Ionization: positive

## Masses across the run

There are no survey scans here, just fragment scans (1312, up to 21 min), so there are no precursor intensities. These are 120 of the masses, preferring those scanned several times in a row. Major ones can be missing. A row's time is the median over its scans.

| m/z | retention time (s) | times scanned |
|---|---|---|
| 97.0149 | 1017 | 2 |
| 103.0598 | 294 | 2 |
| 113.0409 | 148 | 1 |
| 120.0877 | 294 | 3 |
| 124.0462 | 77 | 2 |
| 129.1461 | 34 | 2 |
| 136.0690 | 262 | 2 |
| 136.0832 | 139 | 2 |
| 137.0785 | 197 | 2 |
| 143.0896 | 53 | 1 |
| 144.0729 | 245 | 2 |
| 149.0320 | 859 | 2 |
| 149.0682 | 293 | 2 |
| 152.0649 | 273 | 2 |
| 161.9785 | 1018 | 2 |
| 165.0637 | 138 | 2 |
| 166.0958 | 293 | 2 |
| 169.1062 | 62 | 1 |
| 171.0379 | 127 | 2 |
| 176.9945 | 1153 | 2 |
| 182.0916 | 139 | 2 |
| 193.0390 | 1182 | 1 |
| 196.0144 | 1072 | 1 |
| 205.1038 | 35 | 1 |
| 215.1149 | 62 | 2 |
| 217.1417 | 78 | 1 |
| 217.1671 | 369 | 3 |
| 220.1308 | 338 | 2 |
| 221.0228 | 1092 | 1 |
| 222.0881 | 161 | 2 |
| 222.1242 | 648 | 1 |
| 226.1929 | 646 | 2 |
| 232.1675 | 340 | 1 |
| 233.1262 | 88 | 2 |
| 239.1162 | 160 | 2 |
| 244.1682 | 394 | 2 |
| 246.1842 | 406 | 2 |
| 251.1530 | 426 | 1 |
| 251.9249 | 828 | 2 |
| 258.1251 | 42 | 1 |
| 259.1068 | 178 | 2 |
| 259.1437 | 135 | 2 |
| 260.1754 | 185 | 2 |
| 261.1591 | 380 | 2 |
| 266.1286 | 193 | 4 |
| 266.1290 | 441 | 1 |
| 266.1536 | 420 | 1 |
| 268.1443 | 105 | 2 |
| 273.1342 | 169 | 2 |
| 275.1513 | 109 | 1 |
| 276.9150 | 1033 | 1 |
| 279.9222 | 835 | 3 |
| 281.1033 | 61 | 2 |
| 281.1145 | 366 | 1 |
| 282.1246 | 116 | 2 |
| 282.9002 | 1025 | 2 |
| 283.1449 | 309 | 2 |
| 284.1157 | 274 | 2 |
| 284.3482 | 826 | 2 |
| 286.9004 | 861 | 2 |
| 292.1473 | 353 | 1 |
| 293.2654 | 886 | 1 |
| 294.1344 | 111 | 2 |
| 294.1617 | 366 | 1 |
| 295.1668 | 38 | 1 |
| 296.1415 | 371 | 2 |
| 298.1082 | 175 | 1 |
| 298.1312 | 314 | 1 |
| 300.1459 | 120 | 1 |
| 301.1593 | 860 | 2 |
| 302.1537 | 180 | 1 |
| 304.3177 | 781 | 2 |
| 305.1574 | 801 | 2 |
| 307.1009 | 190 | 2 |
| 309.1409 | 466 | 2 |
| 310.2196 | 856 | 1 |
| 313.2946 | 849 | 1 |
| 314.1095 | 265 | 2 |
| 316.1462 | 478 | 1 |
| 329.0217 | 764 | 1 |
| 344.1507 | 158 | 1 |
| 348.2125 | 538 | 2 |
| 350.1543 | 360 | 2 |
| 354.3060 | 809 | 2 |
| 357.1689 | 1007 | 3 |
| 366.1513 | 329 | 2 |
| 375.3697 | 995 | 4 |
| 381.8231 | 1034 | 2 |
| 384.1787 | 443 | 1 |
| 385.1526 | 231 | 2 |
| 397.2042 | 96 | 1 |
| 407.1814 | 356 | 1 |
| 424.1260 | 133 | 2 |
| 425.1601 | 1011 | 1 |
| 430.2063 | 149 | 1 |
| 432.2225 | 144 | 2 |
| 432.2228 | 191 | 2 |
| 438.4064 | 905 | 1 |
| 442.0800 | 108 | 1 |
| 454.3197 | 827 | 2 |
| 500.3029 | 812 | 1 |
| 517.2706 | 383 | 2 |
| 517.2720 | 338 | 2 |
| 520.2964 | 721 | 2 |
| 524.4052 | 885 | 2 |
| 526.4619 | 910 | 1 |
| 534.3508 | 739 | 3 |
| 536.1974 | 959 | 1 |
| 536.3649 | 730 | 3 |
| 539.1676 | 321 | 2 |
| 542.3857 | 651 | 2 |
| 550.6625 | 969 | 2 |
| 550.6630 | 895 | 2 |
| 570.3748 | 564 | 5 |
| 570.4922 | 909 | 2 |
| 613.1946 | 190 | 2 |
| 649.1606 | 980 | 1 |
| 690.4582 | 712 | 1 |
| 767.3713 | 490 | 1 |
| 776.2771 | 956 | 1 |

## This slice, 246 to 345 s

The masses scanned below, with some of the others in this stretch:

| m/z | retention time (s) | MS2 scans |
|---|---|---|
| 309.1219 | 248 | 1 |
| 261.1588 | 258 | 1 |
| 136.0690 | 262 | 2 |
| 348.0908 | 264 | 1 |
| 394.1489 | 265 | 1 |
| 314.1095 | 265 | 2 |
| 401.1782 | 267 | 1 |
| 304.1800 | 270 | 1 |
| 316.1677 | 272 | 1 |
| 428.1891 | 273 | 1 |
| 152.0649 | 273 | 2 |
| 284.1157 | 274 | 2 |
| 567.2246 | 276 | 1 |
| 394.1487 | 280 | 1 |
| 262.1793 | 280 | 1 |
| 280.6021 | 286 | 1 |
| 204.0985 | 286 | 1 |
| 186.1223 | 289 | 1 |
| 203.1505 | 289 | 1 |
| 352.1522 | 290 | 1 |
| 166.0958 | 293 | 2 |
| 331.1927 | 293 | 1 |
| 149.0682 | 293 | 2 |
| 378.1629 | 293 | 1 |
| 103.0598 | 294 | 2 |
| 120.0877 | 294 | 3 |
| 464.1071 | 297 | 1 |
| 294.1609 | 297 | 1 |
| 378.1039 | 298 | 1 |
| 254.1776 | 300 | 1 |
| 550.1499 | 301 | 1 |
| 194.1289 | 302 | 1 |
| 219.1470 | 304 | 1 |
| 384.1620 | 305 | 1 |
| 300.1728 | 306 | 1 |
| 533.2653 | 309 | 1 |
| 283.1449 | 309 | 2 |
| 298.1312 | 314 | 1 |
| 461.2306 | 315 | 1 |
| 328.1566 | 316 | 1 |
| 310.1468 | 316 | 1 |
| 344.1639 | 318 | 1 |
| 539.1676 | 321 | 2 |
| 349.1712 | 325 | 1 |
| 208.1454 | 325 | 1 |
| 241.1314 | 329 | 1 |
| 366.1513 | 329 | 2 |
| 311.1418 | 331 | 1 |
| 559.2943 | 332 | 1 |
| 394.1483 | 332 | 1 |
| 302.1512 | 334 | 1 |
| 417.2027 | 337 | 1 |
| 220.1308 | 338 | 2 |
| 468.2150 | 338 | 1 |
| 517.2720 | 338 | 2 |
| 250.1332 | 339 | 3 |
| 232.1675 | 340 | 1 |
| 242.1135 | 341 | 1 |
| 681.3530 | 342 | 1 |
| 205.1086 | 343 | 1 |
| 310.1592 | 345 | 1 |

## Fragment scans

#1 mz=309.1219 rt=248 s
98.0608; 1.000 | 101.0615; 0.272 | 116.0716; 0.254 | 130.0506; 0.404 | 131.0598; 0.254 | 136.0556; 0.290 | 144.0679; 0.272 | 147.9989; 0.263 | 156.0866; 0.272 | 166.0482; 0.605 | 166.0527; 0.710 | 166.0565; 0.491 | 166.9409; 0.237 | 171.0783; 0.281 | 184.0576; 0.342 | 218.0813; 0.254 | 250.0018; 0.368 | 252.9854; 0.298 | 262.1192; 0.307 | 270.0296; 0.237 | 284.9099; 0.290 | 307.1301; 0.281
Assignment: Ion formula probably C16H18N2NaO3+. Another ion of the same compound would help confirm this.

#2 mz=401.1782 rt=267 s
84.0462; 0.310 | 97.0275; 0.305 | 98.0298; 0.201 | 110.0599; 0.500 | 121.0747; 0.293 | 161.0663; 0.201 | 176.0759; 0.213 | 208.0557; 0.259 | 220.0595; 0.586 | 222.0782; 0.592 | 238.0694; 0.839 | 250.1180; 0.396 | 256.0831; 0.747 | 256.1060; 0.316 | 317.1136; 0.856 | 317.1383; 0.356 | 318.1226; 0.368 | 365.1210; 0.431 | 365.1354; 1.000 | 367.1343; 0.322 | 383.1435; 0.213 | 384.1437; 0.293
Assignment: Low-mass fragments fit 84.0462 C4H6NO+. Possible markers: 84.0462 (glutamate or glutamine fragment).

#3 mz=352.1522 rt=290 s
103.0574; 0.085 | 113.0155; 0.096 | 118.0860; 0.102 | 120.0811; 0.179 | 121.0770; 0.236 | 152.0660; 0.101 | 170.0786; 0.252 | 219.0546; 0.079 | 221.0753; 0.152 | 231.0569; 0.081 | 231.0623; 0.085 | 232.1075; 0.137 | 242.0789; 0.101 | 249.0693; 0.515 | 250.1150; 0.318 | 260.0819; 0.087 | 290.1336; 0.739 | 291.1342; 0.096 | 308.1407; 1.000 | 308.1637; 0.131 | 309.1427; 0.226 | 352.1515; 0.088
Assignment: Low-mass fragments fit 118.0860 C5H12NO2+.

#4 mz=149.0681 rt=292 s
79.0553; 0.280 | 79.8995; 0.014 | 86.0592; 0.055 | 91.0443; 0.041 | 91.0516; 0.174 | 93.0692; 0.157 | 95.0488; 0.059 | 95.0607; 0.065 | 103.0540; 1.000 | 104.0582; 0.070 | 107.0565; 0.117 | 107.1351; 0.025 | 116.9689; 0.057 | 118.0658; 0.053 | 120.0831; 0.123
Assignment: Losses from the precursor: C2H2O to 107.0565. Low-mass fragments fit 86.0592 C4H8NO+, 79.0553 C6H7+.

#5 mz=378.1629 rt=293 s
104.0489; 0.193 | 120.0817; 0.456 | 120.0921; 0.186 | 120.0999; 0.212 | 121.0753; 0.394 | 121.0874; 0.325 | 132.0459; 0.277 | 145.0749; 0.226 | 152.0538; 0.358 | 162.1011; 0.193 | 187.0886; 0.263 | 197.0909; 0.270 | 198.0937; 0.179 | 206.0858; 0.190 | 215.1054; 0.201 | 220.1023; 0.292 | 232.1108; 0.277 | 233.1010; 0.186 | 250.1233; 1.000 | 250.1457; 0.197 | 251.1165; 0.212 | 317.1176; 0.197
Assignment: Losses from the precursor: C6H12O6 to 198.0937.

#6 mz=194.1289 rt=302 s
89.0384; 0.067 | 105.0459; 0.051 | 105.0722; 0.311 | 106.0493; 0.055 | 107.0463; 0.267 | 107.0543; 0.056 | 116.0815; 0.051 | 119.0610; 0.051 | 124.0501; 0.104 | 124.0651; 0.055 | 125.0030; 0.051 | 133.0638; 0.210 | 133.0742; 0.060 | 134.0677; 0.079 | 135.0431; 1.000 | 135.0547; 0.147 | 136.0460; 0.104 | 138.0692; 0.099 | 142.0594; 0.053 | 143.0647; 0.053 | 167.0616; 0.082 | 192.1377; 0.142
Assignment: Ion formula C10H16N3O+; adduct and structure open. A better scan would help confirm this.

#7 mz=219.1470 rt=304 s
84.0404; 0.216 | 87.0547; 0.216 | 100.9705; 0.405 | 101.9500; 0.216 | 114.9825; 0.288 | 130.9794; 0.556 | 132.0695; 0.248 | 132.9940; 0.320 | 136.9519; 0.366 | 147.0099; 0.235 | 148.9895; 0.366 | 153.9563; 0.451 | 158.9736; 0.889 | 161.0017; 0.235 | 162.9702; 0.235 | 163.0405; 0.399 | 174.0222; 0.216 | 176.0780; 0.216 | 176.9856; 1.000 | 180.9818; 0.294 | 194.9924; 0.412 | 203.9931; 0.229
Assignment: Low-mass fragments fit 87.0547 C3H7N2O+.

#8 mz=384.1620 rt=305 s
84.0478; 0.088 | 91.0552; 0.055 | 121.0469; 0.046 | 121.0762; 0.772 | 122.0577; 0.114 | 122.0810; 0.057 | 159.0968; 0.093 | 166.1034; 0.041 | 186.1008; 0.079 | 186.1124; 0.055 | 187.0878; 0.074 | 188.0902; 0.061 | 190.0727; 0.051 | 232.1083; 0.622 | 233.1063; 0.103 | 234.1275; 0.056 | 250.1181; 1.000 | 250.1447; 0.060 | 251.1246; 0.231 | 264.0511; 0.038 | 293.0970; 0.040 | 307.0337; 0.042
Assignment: Candidate ion formulas, none certain: C17H26N3O5S+, score 0.28; C20H22N3O5+, score 0.11.

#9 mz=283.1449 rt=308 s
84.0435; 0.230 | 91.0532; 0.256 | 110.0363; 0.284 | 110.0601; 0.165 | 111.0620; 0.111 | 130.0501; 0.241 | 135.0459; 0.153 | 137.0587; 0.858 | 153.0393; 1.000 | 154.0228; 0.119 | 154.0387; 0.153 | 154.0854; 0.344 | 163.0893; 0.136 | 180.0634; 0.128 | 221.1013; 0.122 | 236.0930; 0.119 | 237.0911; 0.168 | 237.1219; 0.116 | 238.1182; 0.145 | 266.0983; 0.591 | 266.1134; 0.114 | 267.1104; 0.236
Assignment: Ion formula probably C17H19N2O2+. A better scan would help confirm this. Much of the strong signal is not assigned to this ion.

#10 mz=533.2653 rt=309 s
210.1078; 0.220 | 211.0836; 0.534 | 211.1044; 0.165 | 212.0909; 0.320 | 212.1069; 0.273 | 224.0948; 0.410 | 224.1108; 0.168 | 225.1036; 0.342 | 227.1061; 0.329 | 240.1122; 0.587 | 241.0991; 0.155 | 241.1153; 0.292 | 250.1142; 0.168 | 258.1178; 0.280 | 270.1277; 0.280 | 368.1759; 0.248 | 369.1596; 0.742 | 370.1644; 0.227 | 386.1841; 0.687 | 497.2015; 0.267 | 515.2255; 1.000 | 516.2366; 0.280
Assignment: Losses from the precursor: NH3 to 516.2366. Candidate ion formulas, none certain: C26H37N4O8+, score 0.27.

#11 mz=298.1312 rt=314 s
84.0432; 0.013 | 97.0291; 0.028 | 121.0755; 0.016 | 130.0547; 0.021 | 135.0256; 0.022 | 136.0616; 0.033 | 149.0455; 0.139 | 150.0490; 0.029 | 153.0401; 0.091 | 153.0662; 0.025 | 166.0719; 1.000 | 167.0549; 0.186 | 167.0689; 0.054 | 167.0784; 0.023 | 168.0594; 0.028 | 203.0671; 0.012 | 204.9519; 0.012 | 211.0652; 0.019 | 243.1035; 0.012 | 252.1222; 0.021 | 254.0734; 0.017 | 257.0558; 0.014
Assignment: Unknown.

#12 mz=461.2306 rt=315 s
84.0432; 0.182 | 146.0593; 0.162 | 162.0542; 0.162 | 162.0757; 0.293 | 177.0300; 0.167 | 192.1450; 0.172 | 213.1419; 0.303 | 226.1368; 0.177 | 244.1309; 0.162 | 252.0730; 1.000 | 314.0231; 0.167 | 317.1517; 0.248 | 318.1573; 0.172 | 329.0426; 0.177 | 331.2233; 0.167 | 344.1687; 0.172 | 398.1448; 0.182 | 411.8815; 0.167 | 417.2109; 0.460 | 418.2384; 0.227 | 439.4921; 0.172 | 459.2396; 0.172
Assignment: Not annotated.

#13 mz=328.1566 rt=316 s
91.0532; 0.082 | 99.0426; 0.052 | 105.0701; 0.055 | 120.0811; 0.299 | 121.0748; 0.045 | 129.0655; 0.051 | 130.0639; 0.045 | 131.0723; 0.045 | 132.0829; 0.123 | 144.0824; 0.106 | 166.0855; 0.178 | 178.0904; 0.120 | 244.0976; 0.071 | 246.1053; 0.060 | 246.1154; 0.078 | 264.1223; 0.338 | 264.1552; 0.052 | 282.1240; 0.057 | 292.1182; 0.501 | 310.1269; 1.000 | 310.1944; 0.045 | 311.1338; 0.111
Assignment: Ion formula probably C19H22NO4+. Much of the strong signal is not assigned to this ion.

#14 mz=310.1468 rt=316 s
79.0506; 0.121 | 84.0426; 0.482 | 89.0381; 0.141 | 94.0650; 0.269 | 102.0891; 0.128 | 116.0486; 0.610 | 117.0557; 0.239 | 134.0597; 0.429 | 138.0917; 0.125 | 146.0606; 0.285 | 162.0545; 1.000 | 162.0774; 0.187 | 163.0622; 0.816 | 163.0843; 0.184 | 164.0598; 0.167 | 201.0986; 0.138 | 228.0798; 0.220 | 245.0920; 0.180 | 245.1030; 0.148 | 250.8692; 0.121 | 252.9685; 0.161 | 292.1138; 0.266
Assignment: Ion formula probably C19H20NO3+.
Fragment ions:
- 228.0798 C17H10N+
- 162.0545 C9H8NO2+
- 146.0606 C9H8NO+
- 138.0917 C8H12NO+
- 134.0597 C8H8NO+
- 117.0557 C5H9O3+
- 116.0486 C8H6N+
- 94.0650 C6H8N+
- 89.0381 C7H5+
- 84.0426 C4H6NO+

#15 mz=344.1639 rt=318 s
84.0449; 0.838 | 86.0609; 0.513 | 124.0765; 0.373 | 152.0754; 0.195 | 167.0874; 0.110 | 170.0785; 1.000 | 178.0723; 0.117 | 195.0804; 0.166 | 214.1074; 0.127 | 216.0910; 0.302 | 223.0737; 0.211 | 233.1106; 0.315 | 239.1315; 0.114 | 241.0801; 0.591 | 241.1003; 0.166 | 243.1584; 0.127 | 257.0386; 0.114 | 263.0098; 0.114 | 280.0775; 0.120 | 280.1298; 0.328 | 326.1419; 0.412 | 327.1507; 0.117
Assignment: Low-mass fragments fit 86.0609 C4H8NO+.

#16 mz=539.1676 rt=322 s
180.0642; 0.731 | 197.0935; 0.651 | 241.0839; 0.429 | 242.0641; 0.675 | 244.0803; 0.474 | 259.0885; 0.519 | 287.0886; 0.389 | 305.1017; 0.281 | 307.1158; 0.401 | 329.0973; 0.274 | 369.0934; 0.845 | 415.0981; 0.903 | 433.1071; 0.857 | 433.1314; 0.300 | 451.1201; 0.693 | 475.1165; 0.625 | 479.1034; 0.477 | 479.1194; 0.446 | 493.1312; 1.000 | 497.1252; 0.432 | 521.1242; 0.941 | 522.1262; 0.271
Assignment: Candidate ion formulas, none certain: C22H27N4O12+, score 0.13.

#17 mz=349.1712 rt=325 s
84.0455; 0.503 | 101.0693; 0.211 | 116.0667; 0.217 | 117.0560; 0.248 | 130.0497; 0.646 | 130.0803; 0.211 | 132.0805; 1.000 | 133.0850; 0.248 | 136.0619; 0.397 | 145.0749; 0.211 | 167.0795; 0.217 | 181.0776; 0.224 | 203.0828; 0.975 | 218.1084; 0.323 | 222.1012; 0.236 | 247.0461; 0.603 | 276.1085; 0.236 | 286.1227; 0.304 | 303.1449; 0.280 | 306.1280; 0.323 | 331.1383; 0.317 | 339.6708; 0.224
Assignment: Low-mass fragments fit 101.0693 C4H9N2O+, 84.0455 C4H6NO+. Possible markers: 84.0455 (glutamate or glutamine fragment).

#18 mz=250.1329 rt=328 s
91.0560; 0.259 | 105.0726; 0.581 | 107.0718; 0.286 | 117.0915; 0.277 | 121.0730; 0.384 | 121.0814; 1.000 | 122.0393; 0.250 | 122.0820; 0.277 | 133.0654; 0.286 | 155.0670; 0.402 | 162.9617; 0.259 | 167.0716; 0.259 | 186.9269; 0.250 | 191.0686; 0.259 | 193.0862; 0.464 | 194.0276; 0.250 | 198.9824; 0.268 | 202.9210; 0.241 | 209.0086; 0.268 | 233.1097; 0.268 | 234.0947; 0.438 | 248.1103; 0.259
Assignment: Ion formula probably C16H16N3+. A better scan would help confirm this. Much of the strong signal is not assigned to this ion.

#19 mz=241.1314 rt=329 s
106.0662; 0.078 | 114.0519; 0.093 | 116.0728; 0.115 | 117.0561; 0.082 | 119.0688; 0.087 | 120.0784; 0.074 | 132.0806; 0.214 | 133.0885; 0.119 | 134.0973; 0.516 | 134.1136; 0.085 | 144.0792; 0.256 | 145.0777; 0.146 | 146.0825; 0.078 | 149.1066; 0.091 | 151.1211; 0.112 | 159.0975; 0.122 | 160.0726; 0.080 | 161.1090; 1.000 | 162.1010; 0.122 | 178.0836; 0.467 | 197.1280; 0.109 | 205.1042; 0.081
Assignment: Low-mass fragments fit 119.0688 C5H11O3+. Candidate ion formulas, none certain: C10H17N4O3+, score 0.21.

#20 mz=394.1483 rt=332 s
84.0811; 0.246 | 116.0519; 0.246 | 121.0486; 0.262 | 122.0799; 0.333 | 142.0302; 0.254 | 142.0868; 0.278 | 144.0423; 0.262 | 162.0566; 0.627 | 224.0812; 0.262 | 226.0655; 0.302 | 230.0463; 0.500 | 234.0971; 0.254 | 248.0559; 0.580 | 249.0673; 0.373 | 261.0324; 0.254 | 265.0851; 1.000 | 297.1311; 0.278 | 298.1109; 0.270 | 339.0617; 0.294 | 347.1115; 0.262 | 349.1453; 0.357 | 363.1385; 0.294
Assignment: Low-mass fragments fit 122.0799 C4H12NO3+, 84.0811 C5H10N+. Possible markers: 84.0811 (lysine or pipecolate immonium).

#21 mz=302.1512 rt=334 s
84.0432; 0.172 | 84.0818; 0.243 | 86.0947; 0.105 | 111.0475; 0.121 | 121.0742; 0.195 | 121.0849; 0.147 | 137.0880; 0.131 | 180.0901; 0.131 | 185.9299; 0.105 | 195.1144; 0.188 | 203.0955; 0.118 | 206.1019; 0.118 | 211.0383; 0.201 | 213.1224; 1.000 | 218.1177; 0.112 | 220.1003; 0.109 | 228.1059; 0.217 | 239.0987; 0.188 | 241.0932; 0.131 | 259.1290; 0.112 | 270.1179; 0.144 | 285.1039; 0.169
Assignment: Low-mass fragments fit 121.0849 C5H13O3+, 86.0947 C5H12N+, 84.0818 C5H10N+. Possible markers: 84.0818 (lysine or pipecolate immonium).

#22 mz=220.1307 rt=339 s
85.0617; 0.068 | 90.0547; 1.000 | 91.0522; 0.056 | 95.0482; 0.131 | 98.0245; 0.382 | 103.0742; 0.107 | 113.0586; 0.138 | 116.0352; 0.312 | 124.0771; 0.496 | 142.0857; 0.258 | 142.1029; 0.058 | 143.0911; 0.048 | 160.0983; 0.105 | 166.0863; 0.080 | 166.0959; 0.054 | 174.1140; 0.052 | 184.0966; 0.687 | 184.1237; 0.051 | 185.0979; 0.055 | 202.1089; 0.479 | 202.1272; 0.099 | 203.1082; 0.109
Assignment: Low-mass fragments fit 98.0245 C4H4NO2+, 90.0547 C3H8NO2+.

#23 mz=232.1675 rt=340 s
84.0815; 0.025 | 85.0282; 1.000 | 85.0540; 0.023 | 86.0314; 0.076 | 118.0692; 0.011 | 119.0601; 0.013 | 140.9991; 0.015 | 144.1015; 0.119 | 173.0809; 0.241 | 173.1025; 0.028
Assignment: Candidate ion formulas, none certain: C10H22N3O3+, score 0.41.

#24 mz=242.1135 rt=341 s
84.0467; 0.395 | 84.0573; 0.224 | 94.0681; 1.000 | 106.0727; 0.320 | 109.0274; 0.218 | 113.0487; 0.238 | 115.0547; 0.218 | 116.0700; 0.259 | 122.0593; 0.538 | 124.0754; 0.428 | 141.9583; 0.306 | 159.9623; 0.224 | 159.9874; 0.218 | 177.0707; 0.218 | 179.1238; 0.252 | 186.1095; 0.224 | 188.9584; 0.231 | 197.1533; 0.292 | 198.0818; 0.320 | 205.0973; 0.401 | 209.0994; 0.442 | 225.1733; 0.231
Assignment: Low-mass fragments fit 116.0700 C5H10NO2+.

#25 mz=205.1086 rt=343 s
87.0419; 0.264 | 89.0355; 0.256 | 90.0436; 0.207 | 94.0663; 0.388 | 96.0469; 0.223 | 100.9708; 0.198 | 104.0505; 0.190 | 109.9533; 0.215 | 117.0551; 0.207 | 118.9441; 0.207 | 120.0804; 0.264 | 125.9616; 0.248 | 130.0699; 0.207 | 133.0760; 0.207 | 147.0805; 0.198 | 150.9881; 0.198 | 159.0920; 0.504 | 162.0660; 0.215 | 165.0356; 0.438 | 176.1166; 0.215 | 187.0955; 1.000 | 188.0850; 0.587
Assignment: Losses from the precursor: H2O to 187.0955. Low-mass fragments fit 94.0663 C6H8N+.

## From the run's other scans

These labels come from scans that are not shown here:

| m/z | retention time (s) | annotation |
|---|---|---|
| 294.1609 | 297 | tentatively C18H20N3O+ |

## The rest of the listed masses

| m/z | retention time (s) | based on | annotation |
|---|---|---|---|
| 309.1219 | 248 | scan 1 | tentatively C16H18N2NaO3+ |
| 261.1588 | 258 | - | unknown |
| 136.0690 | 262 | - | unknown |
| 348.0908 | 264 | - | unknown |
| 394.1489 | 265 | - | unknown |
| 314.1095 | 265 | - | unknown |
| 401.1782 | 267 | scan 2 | unknown |
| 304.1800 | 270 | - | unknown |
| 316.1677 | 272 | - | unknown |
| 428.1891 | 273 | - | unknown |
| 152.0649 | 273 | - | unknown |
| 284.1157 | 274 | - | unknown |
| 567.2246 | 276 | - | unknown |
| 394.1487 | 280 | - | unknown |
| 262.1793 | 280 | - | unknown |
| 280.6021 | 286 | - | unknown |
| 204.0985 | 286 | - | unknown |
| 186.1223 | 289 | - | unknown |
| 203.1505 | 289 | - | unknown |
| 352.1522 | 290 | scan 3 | unknown |
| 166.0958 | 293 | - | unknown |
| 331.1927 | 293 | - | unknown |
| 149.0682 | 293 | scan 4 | unknown |
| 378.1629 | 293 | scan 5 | unknown |
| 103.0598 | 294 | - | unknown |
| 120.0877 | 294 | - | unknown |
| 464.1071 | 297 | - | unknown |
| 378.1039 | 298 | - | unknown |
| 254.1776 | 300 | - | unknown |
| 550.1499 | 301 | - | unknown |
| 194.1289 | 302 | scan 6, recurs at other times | probably C10H16N3O+ (perhaps background, or a peak's tail) |
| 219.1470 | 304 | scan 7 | unknown |
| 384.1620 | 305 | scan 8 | unknown |
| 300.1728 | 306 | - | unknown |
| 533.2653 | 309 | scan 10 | unknown |
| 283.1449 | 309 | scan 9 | tentatively C17H19N2O2+ (the spectrum may be mixed) |
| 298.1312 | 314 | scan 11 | unknown |
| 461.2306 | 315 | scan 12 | unknown |
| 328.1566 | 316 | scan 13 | tentatively C19H22NO4+ (the spectrum may be mixed) |
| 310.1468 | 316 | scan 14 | tentatively C19H20NO3+ |
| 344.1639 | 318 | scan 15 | unknown |
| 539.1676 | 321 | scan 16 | unknown |
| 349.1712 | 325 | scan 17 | unknown |
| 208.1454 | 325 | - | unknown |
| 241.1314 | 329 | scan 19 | unknown |
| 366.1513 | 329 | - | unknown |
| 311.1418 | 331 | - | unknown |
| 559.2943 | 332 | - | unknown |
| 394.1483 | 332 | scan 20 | unknown |
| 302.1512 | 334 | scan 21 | unknown |
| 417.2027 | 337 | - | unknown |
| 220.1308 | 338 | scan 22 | unknown |
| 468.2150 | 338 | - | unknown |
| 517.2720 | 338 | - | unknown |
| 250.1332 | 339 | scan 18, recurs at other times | tentatively C16H16N3+ (the spectrum may be mixed) (perhaps background, or a peak's tail) |
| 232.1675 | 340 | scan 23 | unknown |
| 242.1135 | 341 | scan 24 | unknown |
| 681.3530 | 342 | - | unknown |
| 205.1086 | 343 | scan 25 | unknown |
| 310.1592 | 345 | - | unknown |